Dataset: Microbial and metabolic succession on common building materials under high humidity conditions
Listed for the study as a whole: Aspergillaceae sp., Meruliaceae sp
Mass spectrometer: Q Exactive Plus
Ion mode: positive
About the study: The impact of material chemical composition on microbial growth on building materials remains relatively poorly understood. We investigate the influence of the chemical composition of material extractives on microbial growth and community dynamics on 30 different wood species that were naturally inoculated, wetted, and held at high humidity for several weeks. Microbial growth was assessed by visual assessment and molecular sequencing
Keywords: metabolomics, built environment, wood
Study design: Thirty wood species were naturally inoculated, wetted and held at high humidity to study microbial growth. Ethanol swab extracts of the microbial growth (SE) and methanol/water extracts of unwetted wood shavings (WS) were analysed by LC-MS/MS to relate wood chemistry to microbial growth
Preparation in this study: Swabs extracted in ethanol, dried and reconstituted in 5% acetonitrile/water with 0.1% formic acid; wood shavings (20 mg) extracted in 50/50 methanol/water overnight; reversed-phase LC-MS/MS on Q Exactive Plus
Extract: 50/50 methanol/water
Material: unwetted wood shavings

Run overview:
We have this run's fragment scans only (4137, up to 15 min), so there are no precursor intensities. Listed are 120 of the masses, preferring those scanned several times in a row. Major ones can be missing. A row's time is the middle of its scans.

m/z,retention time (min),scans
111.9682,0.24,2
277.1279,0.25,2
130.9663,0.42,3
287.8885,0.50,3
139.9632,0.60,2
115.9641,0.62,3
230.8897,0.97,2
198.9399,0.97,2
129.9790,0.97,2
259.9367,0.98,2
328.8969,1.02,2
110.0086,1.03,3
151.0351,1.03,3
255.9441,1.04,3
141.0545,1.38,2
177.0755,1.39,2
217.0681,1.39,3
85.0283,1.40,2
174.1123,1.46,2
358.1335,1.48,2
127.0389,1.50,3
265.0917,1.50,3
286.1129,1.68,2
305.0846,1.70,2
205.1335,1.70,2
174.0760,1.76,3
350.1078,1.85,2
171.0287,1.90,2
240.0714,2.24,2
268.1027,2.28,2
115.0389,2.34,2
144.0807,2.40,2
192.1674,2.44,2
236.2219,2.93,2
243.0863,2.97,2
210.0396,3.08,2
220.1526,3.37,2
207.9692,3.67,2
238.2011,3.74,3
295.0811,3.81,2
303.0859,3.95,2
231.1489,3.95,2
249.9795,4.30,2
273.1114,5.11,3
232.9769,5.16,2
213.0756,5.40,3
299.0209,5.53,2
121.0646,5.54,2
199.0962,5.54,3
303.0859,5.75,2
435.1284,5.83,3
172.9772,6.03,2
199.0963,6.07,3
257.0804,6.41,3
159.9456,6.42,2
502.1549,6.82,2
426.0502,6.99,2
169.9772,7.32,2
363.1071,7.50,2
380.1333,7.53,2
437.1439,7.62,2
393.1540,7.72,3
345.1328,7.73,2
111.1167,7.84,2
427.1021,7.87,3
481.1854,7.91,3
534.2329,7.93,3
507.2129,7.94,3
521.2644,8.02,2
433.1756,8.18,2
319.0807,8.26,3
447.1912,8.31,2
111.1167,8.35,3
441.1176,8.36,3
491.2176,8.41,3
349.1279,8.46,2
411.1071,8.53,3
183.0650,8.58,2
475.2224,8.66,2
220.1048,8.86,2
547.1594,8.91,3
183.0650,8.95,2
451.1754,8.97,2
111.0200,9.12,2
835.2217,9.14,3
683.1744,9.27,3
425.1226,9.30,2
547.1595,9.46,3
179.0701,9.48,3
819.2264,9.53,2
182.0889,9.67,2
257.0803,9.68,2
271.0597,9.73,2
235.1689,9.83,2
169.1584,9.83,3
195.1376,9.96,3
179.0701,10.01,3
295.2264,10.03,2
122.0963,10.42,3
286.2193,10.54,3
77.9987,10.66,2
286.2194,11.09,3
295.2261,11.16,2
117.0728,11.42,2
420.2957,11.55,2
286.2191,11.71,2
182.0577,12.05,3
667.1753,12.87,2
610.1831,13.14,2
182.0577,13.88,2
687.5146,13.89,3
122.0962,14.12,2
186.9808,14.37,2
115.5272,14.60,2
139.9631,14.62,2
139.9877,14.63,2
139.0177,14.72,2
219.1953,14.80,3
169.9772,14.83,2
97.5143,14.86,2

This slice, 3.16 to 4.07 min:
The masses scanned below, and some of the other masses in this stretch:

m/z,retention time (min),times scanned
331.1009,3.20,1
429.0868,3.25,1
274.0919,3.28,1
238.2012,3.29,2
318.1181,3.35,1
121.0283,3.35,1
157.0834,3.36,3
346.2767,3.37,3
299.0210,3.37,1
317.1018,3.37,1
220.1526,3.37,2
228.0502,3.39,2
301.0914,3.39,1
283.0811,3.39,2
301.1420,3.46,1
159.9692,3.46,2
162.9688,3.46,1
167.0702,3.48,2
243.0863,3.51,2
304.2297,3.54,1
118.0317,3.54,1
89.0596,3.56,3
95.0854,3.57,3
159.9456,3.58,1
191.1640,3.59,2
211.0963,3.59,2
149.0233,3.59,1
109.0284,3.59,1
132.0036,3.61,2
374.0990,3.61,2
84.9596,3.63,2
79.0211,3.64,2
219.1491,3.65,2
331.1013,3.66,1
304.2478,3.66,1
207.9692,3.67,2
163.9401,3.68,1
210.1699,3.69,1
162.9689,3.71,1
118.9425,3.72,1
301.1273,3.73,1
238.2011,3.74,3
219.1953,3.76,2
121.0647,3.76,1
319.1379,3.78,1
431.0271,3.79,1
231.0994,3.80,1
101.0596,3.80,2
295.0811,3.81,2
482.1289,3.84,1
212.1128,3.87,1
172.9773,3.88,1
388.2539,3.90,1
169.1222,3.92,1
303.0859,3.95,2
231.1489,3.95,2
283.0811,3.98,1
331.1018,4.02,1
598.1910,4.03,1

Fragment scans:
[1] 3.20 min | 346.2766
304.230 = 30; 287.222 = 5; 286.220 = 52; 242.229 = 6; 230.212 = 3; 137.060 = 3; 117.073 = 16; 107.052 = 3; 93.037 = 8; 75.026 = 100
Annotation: Tentative formulas, best first: C19H40NO2S+ 0.13. Precursor loses C3H6 to 304.230.

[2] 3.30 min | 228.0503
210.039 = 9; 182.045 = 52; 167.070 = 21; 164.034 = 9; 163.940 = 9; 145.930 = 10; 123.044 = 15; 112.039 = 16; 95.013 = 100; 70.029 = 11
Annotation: Likely formula C9H9NO6 ([M+H]+, ion C9H10NO6+). Estimated probability 0.96. Class: Carboxylic acids and derivatives.
Structure candidates for C9H9NO6 [M+H]+, most likely first:
  2-(furan-2-carbonylamino)butanedioic acid, O=C(O)CC(NC(=O)c1ccco1)C(=O)O (in silico), p=18%
  something else, p=82%
Fragment ions:
  70.029 C3H4NO+
  95.013 C5H3O2+
  112.039 C5H6NO2+
  123.044 C7H7O2+
  164.034 C8H6NO3+ loss of CH2O2 + H2O
  182.045 C8H8NO4+ loss of CH2O2
  210.039 C9H8NO5+ loss of H2O

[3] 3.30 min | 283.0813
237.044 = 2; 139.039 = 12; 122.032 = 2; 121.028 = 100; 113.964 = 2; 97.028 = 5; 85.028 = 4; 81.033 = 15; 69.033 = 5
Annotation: The ion is C13H15O7+. Estimated probability 1.00.
Fragment ions:
  69.033 C4H5O+
  81.033 C5H5O+
  85.028 C4H5O2+
  97.028 C5H5O2+
  121.028 C7H5O2+
  139.039 C7H7O3+

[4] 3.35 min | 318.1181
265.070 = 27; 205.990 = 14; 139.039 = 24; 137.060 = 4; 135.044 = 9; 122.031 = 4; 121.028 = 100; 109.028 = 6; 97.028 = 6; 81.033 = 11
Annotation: Likely formula C13H16O8 ([M+NH4]+, ion C13H20NO8+). Estimated probability 0.92.
Fragment ions:
  81.033 C5H5O+
  97.028 C5H5O2+
  109.028 C6H5O2+
  121.028 C7H5O2+
  135.044 C8H7O2+
  137.060 C8H9O2+
  139.039 C7H7O3+
  265.070 C13H13O6+ loss of 2 H2O + NH3

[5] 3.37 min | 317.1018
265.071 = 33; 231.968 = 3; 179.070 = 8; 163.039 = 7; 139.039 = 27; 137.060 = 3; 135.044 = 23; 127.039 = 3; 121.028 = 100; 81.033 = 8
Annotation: Best ion formula, uncertain: C17H17O6+. Estimated probability 0.85.
Fragment ions:
  81.033 C5H5O+
  121.028 C7H5O2+
  135.044 C8H7O2+
  139.039 C7H7O3+
  163.039 C9H7O3+
  179.070 C10H11O3+
  265.071 C13H13O6+ loss of C4H4

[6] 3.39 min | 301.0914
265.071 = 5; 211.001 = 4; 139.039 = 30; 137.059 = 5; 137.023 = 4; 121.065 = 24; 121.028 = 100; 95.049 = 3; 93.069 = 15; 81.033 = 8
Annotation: Appears at about the same time as scan 4, and the two masses fit one molecule, C13H16O8, as [M+NH4]+ there and [M+H]+ here. So this ion is probably C13H17O8+.
Fragment ions:
  81.033 C5H5O+
  93.069 C7H9+
  121.028 C7H5O2+
  121.065 C8H9O+
  137.059 C8H9O2+
  139.039 C7H7O3+
  265.071 C13H13O6+ loss of 2 H2O

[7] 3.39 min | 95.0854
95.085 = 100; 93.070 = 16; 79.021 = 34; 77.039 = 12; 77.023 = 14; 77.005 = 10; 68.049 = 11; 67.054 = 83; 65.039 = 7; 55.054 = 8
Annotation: The ion is C7H11+.

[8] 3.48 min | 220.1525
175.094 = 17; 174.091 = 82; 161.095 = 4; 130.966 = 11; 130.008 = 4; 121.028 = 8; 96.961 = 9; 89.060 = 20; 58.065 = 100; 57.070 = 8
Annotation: Fragments with one fitting formula: 89.060 C4H9O2+, 57.070 C4H9+. Often a marker: 89.060 (polyethylene glycol unit); isomers are possible.

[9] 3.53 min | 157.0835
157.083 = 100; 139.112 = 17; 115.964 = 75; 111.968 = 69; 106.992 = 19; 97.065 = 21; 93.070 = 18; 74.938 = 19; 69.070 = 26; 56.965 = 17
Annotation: Best ion formula, uncertain: C6H14NaO3+. A better scan would help confirm this. Much of the strong signal is not assigned to this ion.

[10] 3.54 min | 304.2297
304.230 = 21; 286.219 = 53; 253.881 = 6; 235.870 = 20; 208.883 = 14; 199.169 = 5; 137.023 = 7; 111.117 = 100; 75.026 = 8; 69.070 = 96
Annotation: Tentative formulas, best first: C16H34NO2S+ 0.36. Precursor loses H2O to 286.219. Fragments with one fitting formula: 111.117 C8H15+, 69.070 C5H9+.

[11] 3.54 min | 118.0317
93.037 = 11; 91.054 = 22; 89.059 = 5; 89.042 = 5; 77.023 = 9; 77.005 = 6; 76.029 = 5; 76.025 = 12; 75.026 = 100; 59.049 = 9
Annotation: Likely aluminium adduct ion: AlC2H7N2O2+. Estimated probability 0.63.

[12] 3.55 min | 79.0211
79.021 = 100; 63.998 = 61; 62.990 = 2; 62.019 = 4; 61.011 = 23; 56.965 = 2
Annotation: C2H6OS, seen as [M+H]+; assigned to Dimethyl sulfoxide, C[S+](C)[O-]. Estimated probability 0.90.
Structure candidates for C2H6OS [M+H]+, most likely first:
  Dimethyl sulfoxide, C[S+](C)[O-], p=90%
  something else, p=10%
Fragment ions:
  61.011 C2H5S+ loss of H2O
  62.990 CH3OS+ loss of CH4
  79.021 C2H7OS+ (precursor)

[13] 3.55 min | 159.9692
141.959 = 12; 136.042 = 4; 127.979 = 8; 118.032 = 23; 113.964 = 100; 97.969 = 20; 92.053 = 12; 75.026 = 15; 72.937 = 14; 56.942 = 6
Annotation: Likely inorganic or metal-containing ion. Estimated probability 0.80.

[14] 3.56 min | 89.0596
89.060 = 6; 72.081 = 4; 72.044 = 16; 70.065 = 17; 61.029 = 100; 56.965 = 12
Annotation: Precursor loses C2H4 to 61.029. Fragments with one fitting formula: 61.029 C2H5O2+.

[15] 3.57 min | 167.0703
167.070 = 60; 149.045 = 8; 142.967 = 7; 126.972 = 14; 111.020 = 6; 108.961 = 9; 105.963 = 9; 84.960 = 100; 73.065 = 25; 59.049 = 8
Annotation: Likely formula C9H10O3 ([M+H]+, ion C9H11O3+). Much of the strong signal is not assigned to this ion.

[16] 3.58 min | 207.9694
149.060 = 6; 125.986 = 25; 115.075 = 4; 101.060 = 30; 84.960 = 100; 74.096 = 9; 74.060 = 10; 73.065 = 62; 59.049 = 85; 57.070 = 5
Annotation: No confident match or formula.

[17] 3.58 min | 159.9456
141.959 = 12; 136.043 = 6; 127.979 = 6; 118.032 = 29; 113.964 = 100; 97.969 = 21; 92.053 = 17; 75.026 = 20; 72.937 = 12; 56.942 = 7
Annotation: Likely inorganic or metal-containing ion. Estimated probability 0.80.

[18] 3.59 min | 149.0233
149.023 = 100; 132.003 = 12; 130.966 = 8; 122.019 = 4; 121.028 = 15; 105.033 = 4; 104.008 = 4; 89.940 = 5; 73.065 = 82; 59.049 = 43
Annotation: Best ion formula, uncertain: C8H5O3+. Another ion of the same compound would help confirm this. Much of the strong signal is not assigned to this ion.

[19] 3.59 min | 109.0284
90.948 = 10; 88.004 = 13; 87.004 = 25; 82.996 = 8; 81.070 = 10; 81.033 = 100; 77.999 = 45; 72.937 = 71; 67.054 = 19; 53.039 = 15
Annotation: The ion is C6H5O2+. Much of the strong signal is not assigned to this ion.

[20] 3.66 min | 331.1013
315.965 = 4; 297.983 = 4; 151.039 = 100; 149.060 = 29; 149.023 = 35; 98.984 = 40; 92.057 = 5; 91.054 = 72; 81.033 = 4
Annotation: Best ion formula, uncertain: C14H19O9+. Estimated probability 0.68.
Fragment ions:
  81.033 C5H5O+
  91.054 C7H7+
  149.023 C8H5O3+
  149.060 C9H9O2+
  151.039 C8H7O3+

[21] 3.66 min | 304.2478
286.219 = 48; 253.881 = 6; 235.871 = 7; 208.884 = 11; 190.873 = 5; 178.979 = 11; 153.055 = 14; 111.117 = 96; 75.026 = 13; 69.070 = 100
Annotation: Tentatively 2,2,4-Trimethyl-1,3-pentadienol diisobutyrate, CC(C)C(=O)OCC(C)(C)C(OC(=O)C(C)C)C(C)C (C16H30O4, [M+NH4]+). Estimated probability 0.64. Class: Carboxylic acids and derivatives.
Structure candidates for C16H30O4 [M+NH4]+, most likely first:
  2,2,4-Trimethyl-1,3-pentadienol diisobutyrate, CC(C)C(=O)OCC(C)(C)C(OC(=O)C(C)C)C(C)C, p=64%
  something else, p=36%
Fragment ions:
  69.070 C5H9+
  111.117 C8H15+

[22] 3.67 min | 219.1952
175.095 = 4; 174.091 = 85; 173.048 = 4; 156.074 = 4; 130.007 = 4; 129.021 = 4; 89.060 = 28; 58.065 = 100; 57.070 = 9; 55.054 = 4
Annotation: The ion is C12H27O3+. A better scan would help confirm this. Much of the strong signal is not assigned to this ion.

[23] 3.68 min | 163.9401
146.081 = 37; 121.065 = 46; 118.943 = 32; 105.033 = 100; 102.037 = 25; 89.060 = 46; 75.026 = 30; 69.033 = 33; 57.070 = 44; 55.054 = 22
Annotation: Likely inorganic or metal-containing ion. A better scan would help confirm this. Estimated probability 0.78.

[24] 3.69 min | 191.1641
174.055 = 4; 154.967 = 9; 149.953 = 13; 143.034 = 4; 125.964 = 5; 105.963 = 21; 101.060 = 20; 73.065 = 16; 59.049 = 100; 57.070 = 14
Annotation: Likely formula C10H22O3 ([M+H]+, ion C10H23O3+). Estimated probability 0.81. Class: Organooxygen compounds.
Structure candidates for C10H22O3 [M+H]+, most likely first:
  1-(1-butoxypropan-2-yloxy)propan-2-ol, CCCCOCC(C)OCC(C)O, p=18%
  2-(2-butoxypropoxy)propan-1-ol, CCCCOC(C)COC(C)CO, p=5%
  something else, p=77%
Fragment ions:
  57.070 C4H9+
  59.049 C3H7O+
  73.065 C4H9O+
  101.060 C5H9O2+

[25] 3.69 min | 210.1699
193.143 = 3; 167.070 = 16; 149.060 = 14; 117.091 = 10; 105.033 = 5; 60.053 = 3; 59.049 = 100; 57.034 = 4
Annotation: Likely formula C9H20O4 ([M+NH4]+, ion C9H24NO4+). Estimated probability 0.98.
Structure candidates for C9H20O4 [M+NH4]+, most likely first:
  2-[2-(2-hydroxypropoxy)propoxy]propan-1-ol, CC(O)COC(C)COC(C)CO, p=8%
  3-[3-(3-hydroxypropoxy)propoxy]propan-1-ol, OCCCOCCCOCCCO, p=8%
  something else, p=84%
Fragment ions:
  57.034 C3H5O+
  59.049 C3H7O+
  117.091 C6H13O2+

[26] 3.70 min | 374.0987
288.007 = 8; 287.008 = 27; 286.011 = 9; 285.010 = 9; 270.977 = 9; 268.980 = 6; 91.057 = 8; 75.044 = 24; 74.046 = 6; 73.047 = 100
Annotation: Likely metal adduct ion. Estimated probability 0.53.

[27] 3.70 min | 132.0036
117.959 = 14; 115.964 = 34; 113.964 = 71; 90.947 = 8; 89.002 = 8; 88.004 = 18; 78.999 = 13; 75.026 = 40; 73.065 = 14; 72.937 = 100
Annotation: Unassigned.

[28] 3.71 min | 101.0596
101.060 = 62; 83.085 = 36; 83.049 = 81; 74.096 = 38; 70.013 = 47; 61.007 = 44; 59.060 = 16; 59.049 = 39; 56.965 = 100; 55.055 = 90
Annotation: Likely formula C5H8O2 ([M+H]+, ion C5H9O2+).

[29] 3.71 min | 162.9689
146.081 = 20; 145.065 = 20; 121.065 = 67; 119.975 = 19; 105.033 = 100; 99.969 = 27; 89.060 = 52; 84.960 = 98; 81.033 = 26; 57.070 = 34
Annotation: Unassigned.

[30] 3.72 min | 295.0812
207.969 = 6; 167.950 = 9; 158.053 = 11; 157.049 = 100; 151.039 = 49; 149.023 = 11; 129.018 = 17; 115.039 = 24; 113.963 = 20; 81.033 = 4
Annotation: Best ion formula, uncertain: C14H15O7+. Estimated probability 0.89.
Fragment ions:
  81.033 C5H5O+
  115.039 C5H7O3+
  129.018 C5H5O4+
  149.023 C8H5O3+
  151.039 C8H7O3+
  157.049 C7H9O4+

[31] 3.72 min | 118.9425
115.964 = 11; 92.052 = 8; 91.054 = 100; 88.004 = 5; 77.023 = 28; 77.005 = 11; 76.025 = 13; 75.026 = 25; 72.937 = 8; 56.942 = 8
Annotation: No annotation.

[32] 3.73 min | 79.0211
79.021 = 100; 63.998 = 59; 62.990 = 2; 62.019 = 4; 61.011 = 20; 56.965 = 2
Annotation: C2H6OS, seen as [M+H]+; assigned to Dimethyl sulfoxide, C[S+](C)[O-]. Estimated probability 0.90.
Structure candidates for C2H6OS [M+H]+, most likely first:
  Dimethyl sulfoxide, C[S+](C)[O-], p=90%
  something else, p=10%
Fragment ions:
  61.011 C2H5S+ loss of H2O
  79.021 C2H7OS+ (precursor)

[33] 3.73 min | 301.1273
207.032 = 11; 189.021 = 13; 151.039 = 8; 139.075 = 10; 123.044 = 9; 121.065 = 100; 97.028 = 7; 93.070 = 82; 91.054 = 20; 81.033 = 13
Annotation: The ion is C14H21O7+. Estimated probability 1.00.
Fragment ions:
  81.033 C5H5O+
  91.054 C7H7+
  93.070 C7H9+
  97.028 C5H5O2+
  121.065 C8H9O+
  123.044 C7H7O2+
  139.075 C8H11O2+
  151.039 C8H7O3+

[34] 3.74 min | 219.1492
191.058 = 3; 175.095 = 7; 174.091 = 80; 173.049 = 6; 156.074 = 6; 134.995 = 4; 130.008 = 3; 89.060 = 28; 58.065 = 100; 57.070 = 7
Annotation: Tentatively 5-MeO-DMT, COc1ccc2[nH]cc(CCN(C)C)c2c1 or a related isomer (C13H18N2O, [M+H]+). Estimated probability 0.64. Class: Indoles and derivatives.
Structure candidates for C13H18N2O [M+H]+, most likely first:
  5-MeO-DMT, COc1ccc2[nH]cc(CCN(C)C)c2c1, p=47%
  2-(6-methoxy-1H-indol-3-yl)-N,N-dimethylethanamine, COc1ccc2c(CCN(C)C)c[nH]c2c1, p=5%
  2-(6-methoxyindolizin-3-yl)-N,N-dimethylethanamine, COc1ccc2ccc(CCN(C)C)n2c1, p=5%
  something else, p=43%
Fragment ions:
  57.070 C4H9+
  58.065 C3H8N+
  174.091 C11H12NO+ loss of C2H7N

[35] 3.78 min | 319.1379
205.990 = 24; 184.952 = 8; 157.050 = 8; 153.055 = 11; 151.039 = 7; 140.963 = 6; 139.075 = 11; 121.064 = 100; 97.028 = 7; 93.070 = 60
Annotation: Likely formula C14H22O8 ([M+H]+, ion C14H23O8+). Estimated probability 0.85.
Fragment ions:
  93.070 C7H9+
  97.028 C5H5O2+
  121.064 C8H9O+
  139.075 C8H11O2+
  151.039 C8H7O3+
  153.055 C8H9O3+
  157.050 C7H9O4+

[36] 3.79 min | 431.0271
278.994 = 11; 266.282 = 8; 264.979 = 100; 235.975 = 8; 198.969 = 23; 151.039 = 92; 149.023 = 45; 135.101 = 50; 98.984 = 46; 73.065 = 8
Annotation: Fragments with one fitting formula: 135.101 C6H15O3+, 73.065 C4H9O+.

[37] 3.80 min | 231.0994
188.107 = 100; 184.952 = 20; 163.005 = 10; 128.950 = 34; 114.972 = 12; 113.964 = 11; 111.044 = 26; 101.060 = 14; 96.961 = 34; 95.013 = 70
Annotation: Best ion formula, uncertain: C9H20KO4+. Another ion of the same compound would help confirm this. Much of the strong signal is not assigned to this ion.

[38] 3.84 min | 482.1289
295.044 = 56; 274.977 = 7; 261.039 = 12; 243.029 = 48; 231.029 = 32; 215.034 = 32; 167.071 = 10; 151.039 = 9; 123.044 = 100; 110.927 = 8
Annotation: Likely formula C21H20O12 ([M+NH4]+, ion C21H24NO12+). Estimated probability 0.94.
Fragment ions:
  123.044 C7H7O2+
  151.039 C8H7O3+
  167.071 C9H11O3+
  215.034 C12H7O4+
  231.029 C12H7O5+
  243.029 C13H7O5+
  261.039 C13H9O6+
  295.044 C13H11O8+

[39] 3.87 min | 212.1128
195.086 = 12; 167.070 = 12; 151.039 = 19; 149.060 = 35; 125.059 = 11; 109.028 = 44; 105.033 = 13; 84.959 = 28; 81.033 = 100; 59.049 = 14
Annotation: Likely Quebrachitol, COC1C(O)C(O)C(O)C(O)C1O or a close isomer (C7H14O6, [M+NH4]+). Estimated probability 0.73.
Structure candidates for C7H14O6 [M+NH4]+, most likely first:
  Quebrachitol, COC1C(O)C(O)C(O)C(O)C1O, p=36%
  5-(hydroperoxymethyl)cyclohexane-1,2,3,5-tetrol, OOCC1(O)CC(O)C(O)C(O)C1, p=6%
  something else, p=58%
Fragment ions:
  59.049 C3H7O+
  81.033 C5H5O+
  105.033 C7H5O+
  109.028 C6H5O2+
  195.086 C7H15O6+ loss of NH3

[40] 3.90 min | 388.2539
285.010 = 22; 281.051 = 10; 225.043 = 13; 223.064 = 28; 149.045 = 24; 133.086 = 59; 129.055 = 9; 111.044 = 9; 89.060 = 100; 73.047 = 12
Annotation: Likely Octaethylene glycol, OCCOCCOCCOCCOCCOCCOCCOCCO (C16H34O9, [M+NH4]+). Estimated probability 0.72. Class: Organooxygen compounds.
Structure candidates for C16H34O9 [M+NH4]+, most likely first:
  Octaethylene glycol, OCCOCCOCCOCCOCCOCCOCCOCCO, p=72%
  something else, p=28%
Fragment ions:
  89.060 C4H9O2+ (*CCOCCO)
  111.044 C6H7O2+
  129.055 C6H9O3+
  133.086 C6H13O3+ (*CCOCCOCCO)
  149.045 C5H9O5+

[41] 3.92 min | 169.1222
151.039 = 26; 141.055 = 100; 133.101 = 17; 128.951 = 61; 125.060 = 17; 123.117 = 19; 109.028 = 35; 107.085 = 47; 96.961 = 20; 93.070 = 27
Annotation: Likely formula C10H16O2 ([M+H]+, ion C10H17O2+).

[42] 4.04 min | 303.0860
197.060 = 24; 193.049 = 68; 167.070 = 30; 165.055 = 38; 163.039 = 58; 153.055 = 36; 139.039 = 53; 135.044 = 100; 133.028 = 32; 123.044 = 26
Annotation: The ion is C16H15O6+. Estimated probability 1.00.
Fragment ions:
  123.044 C7H7O2+
  133.028 C8H5O2+
  135.044 C8H7O2+
  139.039 C7H7O3+
  153.055 C8H9O3+
  163.039 C9H7O3+
  165.055 C9H9O3+
  167.070 C9H11O3+
  193.049 C10H9O4+
  197.060 C13H9O2+

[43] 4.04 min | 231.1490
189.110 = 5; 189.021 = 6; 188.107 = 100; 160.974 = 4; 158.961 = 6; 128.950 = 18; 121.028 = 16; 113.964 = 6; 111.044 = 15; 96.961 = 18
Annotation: Best ion formula, uncertain: C14H19N2O+. Estimated probability 0.65.
Fragment ions:
  188.107 C12H14NO+ loss of C2H5N

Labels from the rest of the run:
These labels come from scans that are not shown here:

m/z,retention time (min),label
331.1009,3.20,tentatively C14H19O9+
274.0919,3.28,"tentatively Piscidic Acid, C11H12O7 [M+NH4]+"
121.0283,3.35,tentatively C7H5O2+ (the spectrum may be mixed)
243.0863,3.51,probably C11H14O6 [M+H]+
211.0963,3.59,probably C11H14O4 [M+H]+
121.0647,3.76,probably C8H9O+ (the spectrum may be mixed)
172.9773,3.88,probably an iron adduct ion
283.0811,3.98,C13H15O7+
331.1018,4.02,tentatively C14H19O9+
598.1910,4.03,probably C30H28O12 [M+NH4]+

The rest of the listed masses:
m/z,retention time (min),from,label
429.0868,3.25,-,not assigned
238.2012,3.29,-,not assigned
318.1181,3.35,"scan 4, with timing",probably [M+NH4]+ of the molecule that gives 301.0914 (C13H16O8)
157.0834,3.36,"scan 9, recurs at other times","tentatively C6H14NaO3+ (the spectrum may be mixed) (perhaps background, or a peak's tail)"
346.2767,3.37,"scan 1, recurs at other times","not assigned (perhaps background, or a peak's tail)"
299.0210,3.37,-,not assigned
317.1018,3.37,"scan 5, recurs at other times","tentatively C17H17O6+ (perhaps background, or a peak's tail)"
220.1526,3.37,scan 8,not assigned
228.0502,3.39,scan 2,probably C9H9NO6 [M+H]+
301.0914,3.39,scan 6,probably C13H16O8 [M+H]+
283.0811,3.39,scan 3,C13H15O7+
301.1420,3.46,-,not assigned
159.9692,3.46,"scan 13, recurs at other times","probably an inorganic or metal-containing ion (perhaps background, or a peak's tail)"
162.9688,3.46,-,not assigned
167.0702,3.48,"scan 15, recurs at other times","probably C9H10O3 [M+H]+ (the spectrum may be mixed) (perhaps background, or a peak's tail)"
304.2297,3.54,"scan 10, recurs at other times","not assigned (perhaps background, or a peak's tail)"
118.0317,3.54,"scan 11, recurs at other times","probably an aluminium adduct ion (perhaps background, or a peak's tail)"
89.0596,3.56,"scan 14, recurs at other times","not assigned (perhaps background, or a peak's tail)"
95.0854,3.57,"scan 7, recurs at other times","probably C7H11+ (perhaps background, or a peak's tail)"
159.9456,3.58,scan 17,probably an inorganic or metal-containing ion
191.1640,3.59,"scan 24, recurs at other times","probably C10H22O3 [M+H]+ (perhaps background, or a peak's tail)"
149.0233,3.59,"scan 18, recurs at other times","tentatively C8H5O3+ (the spectrum may be mixed) (perhaps background, or a peak's tail)"
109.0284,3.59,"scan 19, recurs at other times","probably C6H5O2+ (the spectrum may be mixed) (perhaps background, or a peak's tail)"
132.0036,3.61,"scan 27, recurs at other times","not assigned (perhaps background, or a peak's tail)"
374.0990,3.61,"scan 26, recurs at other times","probably a metal adduct ion (perhaps background, or a peak's tail)"
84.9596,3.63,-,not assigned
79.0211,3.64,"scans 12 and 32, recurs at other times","Dimethyl sulfoxide, C2H6OS [M+H]+, usually a lab contaminant (perhaps background, or a peak's tail)"
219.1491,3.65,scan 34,"tentatively 5-MeO-DMT or an isomer, C13H18N2O [M+H]+"
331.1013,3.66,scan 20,tentatively C14H19O9+
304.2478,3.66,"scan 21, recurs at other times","tentatively 2,2,4-Trimethyl-1,3-pentadienol diisobutyrate, C16H30O4 [M+NH4]+, usually a lab contaminant (perhaps background, or a peak's tail)"
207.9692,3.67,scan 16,not assigned
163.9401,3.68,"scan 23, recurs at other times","probably an inorganic or metal-containing ion (perhaps background, or a peak's tail)"
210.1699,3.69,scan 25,probably C9H20O4 [M+NH4]+
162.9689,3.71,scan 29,not assigned
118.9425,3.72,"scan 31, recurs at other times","not assigned (perhaps background, or a peak's tail)"
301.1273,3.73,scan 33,C14H21O7+
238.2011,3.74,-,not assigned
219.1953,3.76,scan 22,probably C12H27O3+ (the spectrum may be mixed)
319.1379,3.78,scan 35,probably C14H22O8 [M+H]+
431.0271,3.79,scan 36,not assigned
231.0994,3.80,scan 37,tentatively C9H20KO4+ (the spectrum may be mixed)
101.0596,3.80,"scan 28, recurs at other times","probably C5H8O2 [M+H]+ (perhaps background, or a peak's tail)"
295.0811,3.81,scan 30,tentatively C14H15O7+
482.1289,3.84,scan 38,probably C21H20O12 [M+NH4]+
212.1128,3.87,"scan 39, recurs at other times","likely Quebrachitol or an isomer, C7H14O6 [M+NH4]+ (perhaps background, or a peak's tail)"
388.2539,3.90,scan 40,"likely Octaethylene glycol, C16H34O9 [M+NH4]+, usually a lab contaminant"
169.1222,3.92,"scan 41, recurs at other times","probably C10H16O2 [M+H]+ (perhaps background, or a peak's tail)"
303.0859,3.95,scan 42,C16H15O6+
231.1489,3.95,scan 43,tentatively C14H19N2O+

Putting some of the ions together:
- At 3.39 min, 2 masses probably come from one molecule, C13H16O8: 301.0914 [M+H]+ and 318.1181 [M+NH4]+.